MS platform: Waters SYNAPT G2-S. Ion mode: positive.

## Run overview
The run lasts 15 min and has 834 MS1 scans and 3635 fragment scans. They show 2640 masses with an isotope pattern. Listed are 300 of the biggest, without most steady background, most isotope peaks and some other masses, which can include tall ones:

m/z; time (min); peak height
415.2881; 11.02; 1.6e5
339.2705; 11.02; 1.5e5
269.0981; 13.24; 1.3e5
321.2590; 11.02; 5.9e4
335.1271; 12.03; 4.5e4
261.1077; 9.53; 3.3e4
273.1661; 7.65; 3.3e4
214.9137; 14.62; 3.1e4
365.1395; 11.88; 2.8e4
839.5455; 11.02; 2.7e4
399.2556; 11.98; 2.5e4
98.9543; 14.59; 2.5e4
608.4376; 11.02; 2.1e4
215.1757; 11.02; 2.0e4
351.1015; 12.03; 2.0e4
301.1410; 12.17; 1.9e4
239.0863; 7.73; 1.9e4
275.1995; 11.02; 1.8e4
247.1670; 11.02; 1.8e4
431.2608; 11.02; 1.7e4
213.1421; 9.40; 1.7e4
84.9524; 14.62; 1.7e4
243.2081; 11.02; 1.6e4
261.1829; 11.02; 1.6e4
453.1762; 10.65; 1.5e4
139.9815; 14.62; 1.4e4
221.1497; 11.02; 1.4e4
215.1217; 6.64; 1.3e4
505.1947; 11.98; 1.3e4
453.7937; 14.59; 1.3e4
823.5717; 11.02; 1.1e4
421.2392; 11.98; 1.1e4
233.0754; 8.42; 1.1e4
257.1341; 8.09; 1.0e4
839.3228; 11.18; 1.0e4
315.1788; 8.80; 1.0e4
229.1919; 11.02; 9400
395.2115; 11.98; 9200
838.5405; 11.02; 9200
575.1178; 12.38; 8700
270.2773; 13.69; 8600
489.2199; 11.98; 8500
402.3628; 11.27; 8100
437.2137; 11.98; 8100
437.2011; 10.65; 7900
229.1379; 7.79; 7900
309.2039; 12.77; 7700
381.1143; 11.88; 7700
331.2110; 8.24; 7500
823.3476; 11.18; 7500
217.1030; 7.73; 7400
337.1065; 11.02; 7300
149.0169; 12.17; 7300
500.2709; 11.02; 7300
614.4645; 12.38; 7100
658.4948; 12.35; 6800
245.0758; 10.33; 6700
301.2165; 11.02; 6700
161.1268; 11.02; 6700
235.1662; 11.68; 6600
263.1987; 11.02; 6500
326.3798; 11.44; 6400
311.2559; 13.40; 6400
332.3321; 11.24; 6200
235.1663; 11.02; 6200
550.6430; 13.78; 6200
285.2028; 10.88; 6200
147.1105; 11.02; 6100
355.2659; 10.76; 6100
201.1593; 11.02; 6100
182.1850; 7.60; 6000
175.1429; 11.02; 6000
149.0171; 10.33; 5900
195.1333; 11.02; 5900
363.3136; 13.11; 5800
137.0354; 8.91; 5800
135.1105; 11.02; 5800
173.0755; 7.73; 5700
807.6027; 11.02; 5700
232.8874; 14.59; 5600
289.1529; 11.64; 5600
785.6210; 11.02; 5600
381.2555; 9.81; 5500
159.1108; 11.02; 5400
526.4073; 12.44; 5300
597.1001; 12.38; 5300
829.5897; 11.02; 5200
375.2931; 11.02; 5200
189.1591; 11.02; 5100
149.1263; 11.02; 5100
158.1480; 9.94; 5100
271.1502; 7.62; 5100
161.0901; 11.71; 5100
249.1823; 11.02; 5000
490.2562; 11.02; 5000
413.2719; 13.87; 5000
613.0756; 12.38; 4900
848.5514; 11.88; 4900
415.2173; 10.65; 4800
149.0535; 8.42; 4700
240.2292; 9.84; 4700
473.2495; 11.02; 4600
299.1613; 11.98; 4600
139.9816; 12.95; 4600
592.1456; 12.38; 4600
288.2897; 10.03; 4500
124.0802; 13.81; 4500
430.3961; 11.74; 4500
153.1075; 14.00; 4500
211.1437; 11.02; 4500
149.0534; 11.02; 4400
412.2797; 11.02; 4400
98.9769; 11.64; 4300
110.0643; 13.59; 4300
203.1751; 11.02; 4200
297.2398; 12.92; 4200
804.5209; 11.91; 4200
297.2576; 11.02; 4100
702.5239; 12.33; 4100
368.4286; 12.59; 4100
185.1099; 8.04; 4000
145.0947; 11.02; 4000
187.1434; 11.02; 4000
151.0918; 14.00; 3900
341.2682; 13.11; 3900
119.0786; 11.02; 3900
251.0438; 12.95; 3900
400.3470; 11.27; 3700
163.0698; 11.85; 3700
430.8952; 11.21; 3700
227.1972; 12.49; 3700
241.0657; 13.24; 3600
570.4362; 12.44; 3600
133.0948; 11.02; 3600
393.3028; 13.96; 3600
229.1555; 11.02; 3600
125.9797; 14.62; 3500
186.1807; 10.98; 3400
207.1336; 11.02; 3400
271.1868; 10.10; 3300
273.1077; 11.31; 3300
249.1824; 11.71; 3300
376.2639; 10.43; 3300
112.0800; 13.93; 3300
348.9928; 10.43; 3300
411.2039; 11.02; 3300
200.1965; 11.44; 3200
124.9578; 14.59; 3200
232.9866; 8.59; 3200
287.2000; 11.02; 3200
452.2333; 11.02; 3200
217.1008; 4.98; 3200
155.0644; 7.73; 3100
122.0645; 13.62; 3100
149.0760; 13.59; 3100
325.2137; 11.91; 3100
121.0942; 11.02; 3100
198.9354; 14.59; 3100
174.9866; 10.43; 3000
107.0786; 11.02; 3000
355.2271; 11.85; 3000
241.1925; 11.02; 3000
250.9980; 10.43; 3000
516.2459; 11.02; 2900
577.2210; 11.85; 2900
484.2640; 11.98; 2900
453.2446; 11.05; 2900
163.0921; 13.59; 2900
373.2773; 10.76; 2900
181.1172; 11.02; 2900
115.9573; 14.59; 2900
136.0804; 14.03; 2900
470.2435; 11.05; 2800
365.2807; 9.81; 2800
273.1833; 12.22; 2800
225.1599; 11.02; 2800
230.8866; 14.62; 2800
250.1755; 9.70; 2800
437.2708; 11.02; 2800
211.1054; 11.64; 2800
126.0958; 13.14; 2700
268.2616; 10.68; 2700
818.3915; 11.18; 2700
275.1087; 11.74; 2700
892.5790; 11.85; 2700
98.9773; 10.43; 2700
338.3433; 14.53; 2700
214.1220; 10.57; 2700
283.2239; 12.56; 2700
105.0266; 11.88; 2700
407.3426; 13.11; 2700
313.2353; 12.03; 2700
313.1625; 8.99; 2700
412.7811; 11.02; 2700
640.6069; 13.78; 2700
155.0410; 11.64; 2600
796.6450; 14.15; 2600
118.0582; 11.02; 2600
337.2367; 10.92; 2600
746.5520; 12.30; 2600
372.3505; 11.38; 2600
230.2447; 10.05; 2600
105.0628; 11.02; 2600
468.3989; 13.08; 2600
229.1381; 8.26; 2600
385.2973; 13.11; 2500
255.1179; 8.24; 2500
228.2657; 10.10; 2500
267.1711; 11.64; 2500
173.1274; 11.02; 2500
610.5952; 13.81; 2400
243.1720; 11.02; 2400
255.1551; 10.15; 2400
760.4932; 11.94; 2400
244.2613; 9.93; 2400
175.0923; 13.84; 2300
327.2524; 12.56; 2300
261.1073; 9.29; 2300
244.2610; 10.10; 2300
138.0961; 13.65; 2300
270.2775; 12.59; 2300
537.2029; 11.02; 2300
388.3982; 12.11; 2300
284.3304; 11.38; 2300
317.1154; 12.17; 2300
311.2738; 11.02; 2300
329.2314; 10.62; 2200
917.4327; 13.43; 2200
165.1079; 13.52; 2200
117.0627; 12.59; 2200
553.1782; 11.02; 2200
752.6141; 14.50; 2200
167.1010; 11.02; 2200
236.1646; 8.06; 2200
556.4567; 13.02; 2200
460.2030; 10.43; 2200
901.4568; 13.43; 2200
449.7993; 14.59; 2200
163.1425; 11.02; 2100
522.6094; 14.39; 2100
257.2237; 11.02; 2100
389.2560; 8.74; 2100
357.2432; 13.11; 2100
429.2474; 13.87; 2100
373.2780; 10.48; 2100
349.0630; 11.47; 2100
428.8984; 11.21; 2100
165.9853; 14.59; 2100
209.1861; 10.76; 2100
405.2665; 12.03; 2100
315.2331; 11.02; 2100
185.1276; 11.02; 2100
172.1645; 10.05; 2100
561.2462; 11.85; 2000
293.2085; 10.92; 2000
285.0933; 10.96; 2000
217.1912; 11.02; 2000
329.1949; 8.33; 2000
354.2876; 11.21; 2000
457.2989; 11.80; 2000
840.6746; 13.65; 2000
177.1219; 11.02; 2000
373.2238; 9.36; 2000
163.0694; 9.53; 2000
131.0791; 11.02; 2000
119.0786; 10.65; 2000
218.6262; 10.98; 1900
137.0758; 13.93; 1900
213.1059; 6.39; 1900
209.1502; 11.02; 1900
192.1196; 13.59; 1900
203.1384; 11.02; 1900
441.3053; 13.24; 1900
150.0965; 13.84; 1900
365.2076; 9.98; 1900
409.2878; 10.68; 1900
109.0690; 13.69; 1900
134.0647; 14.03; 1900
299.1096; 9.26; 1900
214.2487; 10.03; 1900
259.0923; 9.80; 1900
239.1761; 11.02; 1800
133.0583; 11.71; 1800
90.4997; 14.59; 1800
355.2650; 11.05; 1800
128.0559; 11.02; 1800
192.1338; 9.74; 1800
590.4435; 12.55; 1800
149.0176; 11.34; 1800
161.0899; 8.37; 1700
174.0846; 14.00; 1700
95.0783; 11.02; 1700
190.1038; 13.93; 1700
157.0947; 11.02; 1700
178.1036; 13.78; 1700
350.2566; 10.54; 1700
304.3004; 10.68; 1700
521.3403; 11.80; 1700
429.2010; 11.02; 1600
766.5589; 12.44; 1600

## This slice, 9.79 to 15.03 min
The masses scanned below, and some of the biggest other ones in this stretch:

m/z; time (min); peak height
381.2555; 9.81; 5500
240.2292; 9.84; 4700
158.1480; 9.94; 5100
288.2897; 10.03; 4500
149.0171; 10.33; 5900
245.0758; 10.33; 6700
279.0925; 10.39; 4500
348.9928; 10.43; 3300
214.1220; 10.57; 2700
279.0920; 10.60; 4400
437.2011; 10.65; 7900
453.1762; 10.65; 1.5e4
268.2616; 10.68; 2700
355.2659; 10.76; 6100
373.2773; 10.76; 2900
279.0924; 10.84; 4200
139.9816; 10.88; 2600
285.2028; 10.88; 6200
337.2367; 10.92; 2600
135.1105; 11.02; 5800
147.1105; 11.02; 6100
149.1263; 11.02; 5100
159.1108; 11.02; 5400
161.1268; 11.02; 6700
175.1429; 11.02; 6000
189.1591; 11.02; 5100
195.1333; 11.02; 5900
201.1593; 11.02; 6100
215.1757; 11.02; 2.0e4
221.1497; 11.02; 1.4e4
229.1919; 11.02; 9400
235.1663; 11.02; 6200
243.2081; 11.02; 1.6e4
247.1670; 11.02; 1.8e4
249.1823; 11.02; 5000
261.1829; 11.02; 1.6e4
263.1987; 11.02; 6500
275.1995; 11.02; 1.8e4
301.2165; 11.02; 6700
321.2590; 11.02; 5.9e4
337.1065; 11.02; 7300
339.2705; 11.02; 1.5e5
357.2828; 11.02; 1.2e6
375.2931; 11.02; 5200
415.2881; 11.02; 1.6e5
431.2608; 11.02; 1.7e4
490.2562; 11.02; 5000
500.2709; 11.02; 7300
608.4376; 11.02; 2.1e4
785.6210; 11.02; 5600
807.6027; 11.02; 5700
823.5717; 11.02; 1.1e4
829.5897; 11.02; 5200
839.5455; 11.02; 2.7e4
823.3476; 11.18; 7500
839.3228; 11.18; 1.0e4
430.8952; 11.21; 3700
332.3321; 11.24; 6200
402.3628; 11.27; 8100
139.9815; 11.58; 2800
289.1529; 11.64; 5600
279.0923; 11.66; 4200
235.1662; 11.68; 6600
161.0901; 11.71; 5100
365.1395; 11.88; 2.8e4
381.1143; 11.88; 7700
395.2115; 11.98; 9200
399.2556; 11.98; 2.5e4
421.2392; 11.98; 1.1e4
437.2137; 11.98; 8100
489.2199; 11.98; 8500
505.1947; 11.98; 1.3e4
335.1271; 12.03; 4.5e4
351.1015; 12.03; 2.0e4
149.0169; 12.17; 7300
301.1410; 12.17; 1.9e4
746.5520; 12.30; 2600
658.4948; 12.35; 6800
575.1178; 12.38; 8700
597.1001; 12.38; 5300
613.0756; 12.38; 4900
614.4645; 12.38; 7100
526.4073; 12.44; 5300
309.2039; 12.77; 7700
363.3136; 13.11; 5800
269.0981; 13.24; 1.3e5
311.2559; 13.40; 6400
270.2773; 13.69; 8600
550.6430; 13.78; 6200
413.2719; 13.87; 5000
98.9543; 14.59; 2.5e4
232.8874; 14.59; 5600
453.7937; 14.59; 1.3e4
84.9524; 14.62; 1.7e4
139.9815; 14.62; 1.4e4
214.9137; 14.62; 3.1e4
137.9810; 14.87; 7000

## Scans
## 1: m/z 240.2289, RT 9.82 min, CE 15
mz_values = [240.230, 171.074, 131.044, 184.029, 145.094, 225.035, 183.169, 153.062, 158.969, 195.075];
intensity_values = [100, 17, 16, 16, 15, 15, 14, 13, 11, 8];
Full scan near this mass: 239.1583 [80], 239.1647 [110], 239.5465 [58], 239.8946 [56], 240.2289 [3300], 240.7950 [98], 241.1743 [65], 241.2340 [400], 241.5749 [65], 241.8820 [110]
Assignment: Tentative composition C15H30NO+. May be an in-source fragment. Much of the strong signal is not assigned to this ion.

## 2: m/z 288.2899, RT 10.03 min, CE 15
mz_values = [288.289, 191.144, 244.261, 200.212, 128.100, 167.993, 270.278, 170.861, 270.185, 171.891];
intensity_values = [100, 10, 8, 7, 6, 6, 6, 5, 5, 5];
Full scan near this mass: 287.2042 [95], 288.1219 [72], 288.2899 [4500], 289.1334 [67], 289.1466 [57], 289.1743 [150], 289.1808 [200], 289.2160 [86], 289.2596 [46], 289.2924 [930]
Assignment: Neutral losses: H2O to 270.278.

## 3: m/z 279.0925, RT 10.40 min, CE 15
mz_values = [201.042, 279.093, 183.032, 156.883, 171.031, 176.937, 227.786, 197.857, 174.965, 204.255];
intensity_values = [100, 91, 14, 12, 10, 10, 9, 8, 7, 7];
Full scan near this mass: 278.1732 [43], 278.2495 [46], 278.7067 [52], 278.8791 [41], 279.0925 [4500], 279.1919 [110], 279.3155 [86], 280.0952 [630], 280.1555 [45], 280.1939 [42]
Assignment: Ion formula C18H16OP+; adduct and structure open. Much of the strong signal is not assigned to this ion.

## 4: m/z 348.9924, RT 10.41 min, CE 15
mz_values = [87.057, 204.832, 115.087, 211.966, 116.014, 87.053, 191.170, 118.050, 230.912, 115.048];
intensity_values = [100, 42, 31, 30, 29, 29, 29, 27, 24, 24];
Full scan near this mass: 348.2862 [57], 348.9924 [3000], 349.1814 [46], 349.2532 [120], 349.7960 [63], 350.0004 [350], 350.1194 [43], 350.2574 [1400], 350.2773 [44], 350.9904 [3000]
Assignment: No confident match or formula.

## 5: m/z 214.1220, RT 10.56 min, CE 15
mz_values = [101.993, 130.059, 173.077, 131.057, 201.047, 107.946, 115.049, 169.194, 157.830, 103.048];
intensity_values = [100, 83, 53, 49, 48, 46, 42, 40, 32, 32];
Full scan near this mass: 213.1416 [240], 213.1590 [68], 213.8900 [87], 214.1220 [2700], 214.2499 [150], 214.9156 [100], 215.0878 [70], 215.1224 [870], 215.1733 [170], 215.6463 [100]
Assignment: No annotation.

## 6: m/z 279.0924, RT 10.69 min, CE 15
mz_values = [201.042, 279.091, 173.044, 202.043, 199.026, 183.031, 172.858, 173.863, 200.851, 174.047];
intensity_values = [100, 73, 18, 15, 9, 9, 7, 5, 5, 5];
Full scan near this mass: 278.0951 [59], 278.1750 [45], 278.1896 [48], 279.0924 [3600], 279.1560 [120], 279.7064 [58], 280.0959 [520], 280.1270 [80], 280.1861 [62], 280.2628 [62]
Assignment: Likely Triphenylphosphine oxide, O=P(c1ccccc1)(c1ccccc1)c1ccccc1 (C18H15OP, [M+H]+). Much of the strong signal is not assigned to this ion.

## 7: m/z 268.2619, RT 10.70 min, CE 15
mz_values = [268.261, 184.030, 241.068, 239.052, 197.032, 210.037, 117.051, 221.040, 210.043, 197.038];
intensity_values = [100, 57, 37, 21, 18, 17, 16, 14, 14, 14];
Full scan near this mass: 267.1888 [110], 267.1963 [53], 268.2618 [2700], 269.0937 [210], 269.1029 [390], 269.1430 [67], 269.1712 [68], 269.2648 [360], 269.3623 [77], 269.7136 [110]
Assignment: Tentative composition C17H34NO+. A better scan would help confirm this. Much of the strong signal is not assigned to this ion.

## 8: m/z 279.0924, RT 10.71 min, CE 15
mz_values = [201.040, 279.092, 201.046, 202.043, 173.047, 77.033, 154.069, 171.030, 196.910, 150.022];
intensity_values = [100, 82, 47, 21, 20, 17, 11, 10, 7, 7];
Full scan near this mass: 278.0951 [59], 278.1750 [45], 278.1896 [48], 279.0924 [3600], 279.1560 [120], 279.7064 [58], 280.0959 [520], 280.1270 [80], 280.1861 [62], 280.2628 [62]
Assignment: Ion formula C18H16OP+; adduct and structure open. A better scan would help confirm this. Much of the strong signal is not assigned to this ion.

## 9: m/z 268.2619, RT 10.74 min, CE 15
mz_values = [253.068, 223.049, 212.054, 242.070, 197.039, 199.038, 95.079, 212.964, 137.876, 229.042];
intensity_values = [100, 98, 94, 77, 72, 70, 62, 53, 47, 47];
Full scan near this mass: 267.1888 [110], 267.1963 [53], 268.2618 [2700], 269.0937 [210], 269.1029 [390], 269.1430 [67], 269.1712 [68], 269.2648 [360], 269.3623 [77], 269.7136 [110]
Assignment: Tentative composition C17H34NO+. A better scan would help confirm this. Much of the strong signal is not assigned to this ion.

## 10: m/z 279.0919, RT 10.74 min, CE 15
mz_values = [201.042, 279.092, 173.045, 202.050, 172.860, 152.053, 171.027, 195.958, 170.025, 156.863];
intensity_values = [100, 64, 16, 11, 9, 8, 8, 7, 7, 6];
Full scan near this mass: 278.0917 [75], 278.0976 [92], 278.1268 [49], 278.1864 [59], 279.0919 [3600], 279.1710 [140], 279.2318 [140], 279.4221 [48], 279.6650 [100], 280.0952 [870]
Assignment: Tentative composition C18H16OP+. Much of the strong signal is not assigned to this ion.

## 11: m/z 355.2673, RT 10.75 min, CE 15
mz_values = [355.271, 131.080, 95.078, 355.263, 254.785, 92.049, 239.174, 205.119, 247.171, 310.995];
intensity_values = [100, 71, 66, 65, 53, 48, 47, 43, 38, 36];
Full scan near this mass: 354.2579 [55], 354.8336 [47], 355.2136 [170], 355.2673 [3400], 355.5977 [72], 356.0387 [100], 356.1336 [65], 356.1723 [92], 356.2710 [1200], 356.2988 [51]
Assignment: No annotation.

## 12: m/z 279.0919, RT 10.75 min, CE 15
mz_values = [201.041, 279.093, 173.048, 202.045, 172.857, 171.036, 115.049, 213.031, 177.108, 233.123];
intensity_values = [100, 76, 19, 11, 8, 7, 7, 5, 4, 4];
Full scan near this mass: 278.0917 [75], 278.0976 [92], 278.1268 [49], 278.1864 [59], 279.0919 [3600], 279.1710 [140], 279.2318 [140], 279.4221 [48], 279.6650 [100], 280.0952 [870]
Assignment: [M+H]+ of C18H15OP; best candidate, uncertain: Triphenylphosphine oxide, O=P(c1ccccc1)(c1ccccc1)c1ccccc1. Much of the strong signal is not assigned to this ion.

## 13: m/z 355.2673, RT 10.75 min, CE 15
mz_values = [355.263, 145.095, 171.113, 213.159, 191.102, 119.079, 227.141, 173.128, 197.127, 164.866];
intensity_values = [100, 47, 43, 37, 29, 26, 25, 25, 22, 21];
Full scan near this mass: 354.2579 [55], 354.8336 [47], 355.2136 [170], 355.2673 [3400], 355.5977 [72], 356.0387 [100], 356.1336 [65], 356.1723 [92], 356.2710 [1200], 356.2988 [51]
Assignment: No confident match or formula.

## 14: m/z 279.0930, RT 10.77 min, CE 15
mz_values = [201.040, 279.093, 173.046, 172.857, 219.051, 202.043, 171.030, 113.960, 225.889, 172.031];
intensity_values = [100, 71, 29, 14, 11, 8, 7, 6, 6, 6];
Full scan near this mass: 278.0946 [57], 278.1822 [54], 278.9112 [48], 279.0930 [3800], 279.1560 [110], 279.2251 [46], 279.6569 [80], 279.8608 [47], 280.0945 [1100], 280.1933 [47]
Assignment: Ion formula C18H16OP+; adduct and structure open. Much of the strong signal is not assigned to this ion.

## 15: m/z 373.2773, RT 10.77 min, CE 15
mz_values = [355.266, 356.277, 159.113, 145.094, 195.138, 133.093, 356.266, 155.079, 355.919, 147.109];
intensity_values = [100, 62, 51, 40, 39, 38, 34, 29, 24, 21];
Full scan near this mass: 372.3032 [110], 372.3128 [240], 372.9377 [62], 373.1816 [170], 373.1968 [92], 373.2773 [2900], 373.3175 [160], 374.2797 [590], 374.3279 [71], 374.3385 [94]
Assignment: Neutral losses: H2O to 355.266.

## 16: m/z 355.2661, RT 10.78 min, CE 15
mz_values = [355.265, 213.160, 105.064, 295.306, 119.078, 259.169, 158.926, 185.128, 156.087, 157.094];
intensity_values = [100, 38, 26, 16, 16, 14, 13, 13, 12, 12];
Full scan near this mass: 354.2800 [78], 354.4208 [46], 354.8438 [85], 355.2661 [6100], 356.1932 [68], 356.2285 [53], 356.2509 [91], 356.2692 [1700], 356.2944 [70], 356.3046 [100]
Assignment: No annotation.

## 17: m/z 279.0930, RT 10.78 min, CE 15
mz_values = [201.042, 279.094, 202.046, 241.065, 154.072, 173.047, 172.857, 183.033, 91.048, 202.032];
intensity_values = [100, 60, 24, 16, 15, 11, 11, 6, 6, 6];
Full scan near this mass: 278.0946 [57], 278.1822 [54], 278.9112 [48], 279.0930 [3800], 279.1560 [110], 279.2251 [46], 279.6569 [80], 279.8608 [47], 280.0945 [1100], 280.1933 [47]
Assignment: Ion formula C18H16OP+; adduct and structure open. A better scan would help confirm this. Much of the strong signal is not assigned to this ion.

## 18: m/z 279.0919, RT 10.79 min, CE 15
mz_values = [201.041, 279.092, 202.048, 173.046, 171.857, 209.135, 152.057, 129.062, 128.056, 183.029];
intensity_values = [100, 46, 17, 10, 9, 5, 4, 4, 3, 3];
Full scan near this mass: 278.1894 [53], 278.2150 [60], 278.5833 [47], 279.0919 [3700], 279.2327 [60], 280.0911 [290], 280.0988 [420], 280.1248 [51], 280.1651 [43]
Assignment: Likely Triphenylphosphine oxide, O=P(c1ccccc1)(c1ccccc1)c1ccccc1 (C18H15OP, [M+H]+). Much of the strong signal is not assigned to this ion.

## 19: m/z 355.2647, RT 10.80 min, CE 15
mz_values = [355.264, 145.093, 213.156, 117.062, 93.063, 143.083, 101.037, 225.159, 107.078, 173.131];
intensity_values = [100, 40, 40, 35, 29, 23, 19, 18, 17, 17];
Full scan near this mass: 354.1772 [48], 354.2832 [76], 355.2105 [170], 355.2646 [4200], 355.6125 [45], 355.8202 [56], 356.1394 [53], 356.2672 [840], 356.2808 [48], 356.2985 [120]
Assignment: Unknown.

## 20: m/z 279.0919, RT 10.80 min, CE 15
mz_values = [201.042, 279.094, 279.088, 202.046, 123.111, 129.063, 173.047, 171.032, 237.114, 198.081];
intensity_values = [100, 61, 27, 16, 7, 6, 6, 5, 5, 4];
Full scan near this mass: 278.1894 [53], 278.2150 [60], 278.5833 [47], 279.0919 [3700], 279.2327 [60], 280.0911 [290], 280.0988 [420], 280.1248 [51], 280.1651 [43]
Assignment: Ion C18H16OP+, likely [M+H]+ of C18H15OP; structure open. Much of the strong signal is not assigned to this ion.

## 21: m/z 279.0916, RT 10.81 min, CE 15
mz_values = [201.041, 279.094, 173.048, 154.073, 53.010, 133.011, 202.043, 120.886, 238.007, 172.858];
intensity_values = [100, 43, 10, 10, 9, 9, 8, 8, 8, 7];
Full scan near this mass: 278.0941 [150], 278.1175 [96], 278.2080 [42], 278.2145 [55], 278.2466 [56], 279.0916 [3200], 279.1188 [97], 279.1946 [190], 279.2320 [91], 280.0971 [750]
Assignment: Tentative composition C18H16OP+. Much of the strong signal is not assigned to this ion.

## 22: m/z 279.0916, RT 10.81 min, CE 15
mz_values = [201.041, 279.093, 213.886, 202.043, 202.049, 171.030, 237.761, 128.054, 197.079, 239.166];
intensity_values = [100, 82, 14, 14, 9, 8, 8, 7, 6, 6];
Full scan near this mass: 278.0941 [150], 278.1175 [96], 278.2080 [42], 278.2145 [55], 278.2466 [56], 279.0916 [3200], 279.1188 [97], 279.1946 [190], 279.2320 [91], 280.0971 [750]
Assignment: Ion formula C18H16OP+; adduct and structure open. Much of the strong signal is not assigned to this ion.

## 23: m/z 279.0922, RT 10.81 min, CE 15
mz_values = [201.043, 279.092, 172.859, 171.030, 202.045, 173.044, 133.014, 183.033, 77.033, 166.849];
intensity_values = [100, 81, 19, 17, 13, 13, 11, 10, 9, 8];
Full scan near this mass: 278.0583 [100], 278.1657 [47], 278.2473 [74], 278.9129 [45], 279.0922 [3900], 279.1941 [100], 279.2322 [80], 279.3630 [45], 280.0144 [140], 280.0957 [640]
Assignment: Tentative composition C18H16OP+. Much of the strong signal is not assigned to this ion.

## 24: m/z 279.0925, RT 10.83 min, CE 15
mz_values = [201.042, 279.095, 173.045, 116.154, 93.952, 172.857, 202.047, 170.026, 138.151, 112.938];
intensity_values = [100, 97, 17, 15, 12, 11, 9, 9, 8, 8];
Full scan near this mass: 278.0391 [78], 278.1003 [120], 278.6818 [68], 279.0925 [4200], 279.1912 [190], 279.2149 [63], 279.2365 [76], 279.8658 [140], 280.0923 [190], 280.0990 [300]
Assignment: Ion formula C18H16OP+; adduct and structure open. Much of the strong signal is not assigned to this ion.

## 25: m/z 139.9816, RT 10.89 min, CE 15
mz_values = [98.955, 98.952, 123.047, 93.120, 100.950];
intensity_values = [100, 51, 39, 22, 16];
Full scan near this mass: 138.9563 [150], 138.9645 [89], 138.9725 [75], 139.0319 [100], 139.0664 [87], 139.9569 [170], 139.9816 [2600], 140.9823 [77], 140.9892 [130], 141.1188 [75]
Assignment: Reads as inorganic or metal-containing ion. A better scan would help confirm this. Estimated probability 0.78.

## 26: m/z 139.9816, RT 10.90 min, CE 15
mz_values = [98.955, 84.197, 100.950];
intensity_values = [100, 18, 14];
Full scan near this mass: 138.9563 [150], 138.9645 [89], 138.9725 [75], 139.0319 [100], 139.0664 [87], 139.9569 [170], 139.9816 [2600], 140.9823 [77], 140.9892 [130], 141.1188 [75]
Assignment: Reads as inorganic or metal-containing ion. Estimated probability 0.80.

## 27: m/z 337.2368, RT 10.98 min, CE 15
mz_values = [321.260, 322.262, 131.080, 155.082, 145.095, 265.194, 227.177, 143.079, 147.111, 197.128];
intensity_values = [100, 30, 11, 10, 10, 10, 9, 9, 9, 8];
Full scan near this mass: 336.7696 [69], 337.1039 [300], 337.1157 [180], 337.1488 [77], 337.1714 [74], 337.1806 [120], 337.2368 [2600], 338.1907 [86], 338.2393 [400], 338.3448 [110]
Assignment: Tentative composition C20H33O4+. The call may need more than this one scan. Much of the strong signal is not assigned to this ion.

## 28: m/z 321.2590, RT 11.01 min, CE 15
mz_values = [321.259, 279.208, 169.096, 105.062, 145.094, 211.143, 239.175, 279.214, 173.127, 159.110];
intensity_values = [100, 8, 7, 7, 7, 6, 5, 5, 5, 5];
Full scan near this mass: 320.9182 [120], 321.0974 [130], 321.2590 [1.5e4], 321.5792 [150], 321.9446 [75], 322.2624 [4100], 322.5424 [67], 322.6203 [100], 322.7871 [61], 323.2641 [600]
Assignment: Neutral losses: C3H6 to 279.214.

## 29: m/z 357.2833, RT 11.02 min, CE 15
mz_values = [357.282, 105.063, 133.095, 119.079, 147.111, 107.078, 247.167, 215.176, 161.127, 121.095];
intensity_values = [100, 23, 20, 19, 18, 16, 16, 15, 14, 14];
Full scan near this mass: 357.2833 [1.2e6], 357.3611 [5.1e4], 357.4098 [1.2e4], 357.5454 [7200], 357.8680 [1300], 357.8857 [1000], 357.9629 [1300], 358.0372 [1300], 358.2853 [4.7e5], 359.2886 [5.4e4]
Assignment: No annotation.

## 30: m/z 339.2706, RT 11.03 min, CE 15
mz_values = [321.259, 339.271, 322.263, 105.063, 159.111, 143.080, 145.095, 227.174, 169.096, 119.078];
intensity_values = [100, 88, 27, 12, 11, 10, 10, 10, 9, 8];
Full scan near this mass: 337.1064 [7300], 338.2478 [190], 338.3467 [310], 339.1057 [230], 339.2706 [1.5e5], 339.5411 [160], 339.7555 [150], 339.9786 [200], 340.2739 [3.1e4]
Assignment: Neutral losses: H2O to 321.259. Ranked ion formulas (unconfirmed): C24H35O+ 0.79.

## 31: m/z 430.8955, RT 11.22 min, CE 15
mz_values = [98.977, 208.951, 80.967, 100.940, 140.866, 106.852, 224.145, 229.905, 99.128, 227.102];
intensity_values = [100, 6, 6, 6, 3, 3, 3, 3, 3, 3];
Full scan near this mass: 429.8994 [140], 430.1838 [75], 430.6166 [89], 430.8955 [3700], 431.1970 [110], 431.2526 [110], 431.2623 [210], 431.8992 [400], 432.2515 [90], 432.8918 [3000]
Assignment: Reads as inorganic or metal-containing ion. Estimated probability 0.80.

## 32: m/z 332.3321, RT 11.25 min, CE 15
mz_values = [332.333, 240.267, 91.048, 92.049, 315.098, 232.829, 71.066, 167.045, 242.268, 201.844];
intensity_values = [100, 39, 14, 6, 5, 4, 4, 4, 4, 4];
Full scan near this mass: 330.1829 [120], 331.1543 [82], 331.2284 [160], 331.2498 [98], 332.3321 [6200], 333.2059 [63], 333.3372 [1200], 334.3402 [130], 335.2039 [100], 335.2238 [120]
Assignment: Tentatively Benzyl-dimethyl-tetradecylammonium, CCCCCCCCCCCCCC[N+](C)(C)Cc1ccccc1 or a related isomer (C23H42N, [M]+). Estimated probability 0.62.
Fragment ions: 332.333 precursor | 240.267 C16H34N+ (loss of C7H8)

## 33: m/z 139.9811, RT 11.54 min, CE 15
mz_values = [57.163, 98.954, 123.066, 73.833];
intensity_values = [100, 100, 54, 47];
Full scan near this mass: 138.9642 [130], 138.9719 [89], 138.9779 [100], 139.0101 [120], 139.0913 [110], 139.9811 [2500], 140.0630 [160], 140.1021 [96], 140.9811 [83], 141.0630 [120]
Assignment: Reads as inorganic or metal-containing ion. A better scan would help confirm this. Estimated probability 0.78.

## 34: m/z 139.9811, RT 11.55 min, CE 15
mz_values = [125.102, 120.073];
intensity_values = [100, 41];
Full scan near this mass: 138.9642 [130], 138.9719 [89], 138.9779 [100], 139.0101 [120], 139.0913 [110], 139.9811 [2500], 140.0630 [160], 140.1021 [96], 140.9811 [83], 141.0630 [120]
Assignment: Reads as inorganic or metal-containing ion. A better scan would help confirm this. Estimated probability 0.77.

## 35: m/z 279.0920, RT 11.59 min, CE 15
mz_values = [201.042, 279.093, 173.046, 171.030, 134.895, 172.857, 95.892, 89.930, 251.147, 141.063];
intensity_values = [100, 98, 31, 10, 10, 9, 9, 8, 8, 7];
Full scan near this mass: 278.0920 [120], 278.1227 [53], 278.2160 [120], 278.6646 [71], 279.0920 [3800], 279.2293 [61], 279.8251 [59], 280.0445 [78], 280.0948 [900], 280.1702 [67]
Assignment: Ion formula C18H16OP+; adduct and structure open. Much of the strong signal is not assigned to this ion.

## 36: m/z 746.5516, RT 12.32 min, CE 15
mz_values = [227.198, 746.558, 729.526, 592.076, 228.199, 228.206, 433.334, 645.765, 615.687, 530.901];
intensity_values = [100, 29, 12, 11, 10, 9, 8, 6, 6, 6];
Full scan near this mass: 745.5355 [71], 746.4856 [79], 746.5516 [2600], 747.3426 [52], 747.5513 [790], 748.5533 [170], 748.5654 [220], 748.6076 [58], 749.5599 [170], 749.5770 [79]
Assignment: Neutral losses: NH3 to 729.526. Ranked ion formulas (unconfirmed): C37H81NO11P+ 0.33.

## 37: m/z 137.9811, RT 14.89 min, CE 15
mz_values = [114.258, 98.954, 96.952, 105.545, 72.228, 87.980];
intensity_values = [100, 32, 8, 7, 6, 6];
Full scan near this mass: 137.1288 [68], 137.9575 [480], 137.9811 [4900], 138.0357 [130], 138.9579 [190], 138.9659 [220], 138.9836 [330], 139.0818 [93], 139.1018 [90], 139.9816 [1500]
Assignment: Reads as inorganic or metal-containing ion. A better scan would help confirm this. Estimated probability 0.78.

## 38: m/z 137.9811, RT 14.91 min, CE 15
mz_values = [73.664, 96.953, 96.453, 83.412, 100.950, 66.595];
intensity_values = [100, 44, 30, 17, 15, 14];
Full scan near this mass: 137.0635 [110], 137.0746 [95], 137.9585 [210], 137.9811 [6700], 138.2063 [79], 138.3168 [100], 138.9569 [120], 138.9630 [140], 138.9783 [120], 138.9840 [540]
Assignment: Reads as inorganic or metal-containing ion. A better scan would help confirm this. Estimated probability 0.78.

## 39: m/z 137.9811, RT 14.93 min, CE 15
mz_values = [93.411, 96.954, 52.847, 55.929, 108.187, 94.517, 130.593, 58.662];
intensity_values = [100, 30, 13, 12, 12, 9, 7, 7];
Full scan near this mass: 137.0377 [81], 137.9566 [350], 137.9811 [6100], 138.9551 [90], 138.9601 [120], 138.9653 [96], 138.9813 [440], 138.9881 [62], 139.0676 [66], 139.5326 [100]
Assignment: Reads as inorganic or metal-containing ion. A better scan would help confirm this. Estimated probability 0.78.

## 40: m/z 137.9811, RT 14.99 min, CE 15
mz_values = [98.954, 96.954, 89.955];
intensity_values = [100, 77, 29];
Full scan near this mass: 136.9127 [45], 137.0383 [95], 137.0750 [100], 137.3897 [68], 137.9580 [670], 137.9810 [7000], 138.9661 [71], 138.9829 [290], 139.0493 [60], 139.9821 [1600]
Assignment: Reads as inorganic or metal-containing ion. A better scan would help confirm this. Estimated probability 0.78.

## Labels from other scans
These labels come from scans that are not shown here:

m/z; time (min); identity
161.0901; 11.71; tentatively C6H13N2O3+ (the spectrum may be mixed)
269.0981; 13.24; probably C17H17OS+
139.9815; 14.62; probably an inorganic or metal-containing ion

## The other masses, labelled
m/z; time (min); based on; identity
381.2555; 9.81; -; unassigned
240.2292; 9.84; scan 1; tentatively C15H30NO+ (the spectrum may be mixed)
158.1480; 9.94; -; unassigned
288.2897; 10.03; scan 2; unassigned
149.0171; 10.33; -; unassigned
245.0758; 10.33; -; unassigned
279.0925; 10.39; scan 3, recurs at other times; probably C18H16OP+ (the spectrum may be mixed) (perhaps background, or a peak's tail)
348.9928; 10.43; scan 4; unassigned
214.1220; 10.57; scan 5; unassigned
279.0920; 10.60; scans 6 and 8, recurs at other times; likely Triphenylphosphine oxide, C18H15OP [M+H]+ (the spectrum may be mixed), usually a lab contaminant (perhaps background, or a peak's tail)
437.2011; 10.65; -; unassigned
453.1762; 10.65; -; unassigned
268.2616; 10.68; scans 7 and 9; tentatively C17H34NO+ (the spectrum may be mixed)
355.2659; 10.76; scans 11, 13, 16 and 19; unassigned
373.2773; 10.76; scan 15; unassigned
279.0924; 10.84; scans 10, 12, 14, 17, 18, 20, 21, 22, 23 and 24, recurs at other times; likely Triphenylphosphine oxide, C18H15OP [M+H]+ (the spectrum may be mixed), usually a lab contaminant (perhaps background, or a peak's tail)
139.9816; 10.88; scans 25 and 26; probably an inorganic or metal-containing ion
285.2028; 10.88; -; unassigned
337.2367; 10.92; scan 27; tentatively C20H33O4+ (the spectrum may be mixed)
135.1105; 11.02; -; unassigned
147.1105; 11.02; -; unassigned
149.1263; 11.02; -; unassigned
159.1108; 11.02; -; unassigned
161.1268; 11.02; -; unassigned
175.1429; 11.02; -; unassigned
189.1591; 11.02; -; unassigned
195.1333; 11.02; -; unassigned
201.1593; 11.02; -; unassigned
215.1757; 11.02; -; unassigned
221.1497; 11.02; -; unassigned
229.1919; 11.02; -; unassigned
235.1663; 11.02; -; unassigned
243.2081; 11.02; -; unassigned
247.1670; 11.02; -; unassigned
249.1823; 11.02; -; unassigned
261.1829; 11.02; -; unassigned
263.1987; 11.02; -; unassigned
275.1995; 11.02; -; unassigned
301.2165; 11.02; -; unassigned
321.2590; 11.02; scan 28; unassigned
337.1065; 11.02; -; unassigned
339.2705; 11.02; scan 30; unassigned
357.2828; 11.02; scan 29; unassigned
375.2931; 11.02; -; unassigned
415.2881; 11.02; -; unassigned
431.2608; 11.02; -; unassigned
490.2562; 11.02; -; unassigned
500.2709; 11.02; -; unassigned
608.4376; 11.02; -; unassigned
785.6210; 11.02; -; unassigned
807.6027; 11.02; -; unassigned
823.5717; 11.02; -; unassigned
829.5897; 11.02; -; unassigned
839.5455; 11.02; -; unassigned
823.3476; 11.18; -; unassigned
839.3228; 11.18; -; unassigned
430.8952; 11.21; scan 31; probably an inorganic or metal-containing ion
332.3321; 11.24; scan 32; tentatively Benzyl-dimethyl-tetradecylammonium or an isomer, C23H42N [M]+, usually a lab contaminant
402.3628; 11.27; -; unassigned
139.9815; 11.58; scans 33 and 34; probably an inorganic or metal-containing ion
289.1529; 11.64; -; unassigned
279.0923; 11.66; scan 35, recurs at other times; probably C18H16OP+ (the spectrum may be mixed) (perhaps background, or a peak's tail)
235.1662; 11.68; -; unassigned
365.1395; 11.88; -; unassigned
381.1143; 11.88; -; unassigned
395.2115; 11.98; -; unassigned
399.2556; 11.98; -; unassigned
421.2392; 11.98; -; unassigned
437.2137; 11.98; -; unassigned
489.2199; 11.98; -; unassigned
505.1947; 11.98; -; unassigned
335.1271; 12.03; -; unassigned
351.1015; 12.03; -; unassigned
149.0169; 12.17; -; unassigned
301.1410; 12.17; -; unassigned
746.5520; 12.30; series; probably a PEG-type polymer or detergent, one of a series 44.026 Da apart in neutral mass
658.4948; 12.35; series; probably a PEG-type polymer or detergent, one of a series 44.026 Da apart in neutral mass
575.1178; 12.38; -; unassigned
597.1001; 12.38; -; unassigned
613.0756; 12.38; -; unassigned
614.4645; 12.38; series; probably a PEG-type polymer or detergent, one of a series 44.026 Da apart in neutral mass
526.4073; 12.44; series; probably a PEG-type polymer or detergent, one of a series 44.026 Da apart in neutral mass
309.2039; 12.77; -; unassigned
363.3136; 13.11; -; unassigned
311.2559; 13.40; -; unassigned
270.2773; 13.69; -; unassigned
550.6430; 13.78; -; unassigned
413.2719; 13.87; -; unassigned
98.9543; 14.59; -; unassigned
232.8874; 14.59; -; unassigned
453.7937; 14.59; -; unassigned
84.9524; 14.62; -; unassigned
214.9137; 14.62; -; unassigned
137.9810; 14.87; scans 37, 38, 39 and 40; probably an inorganic or metal-containing ion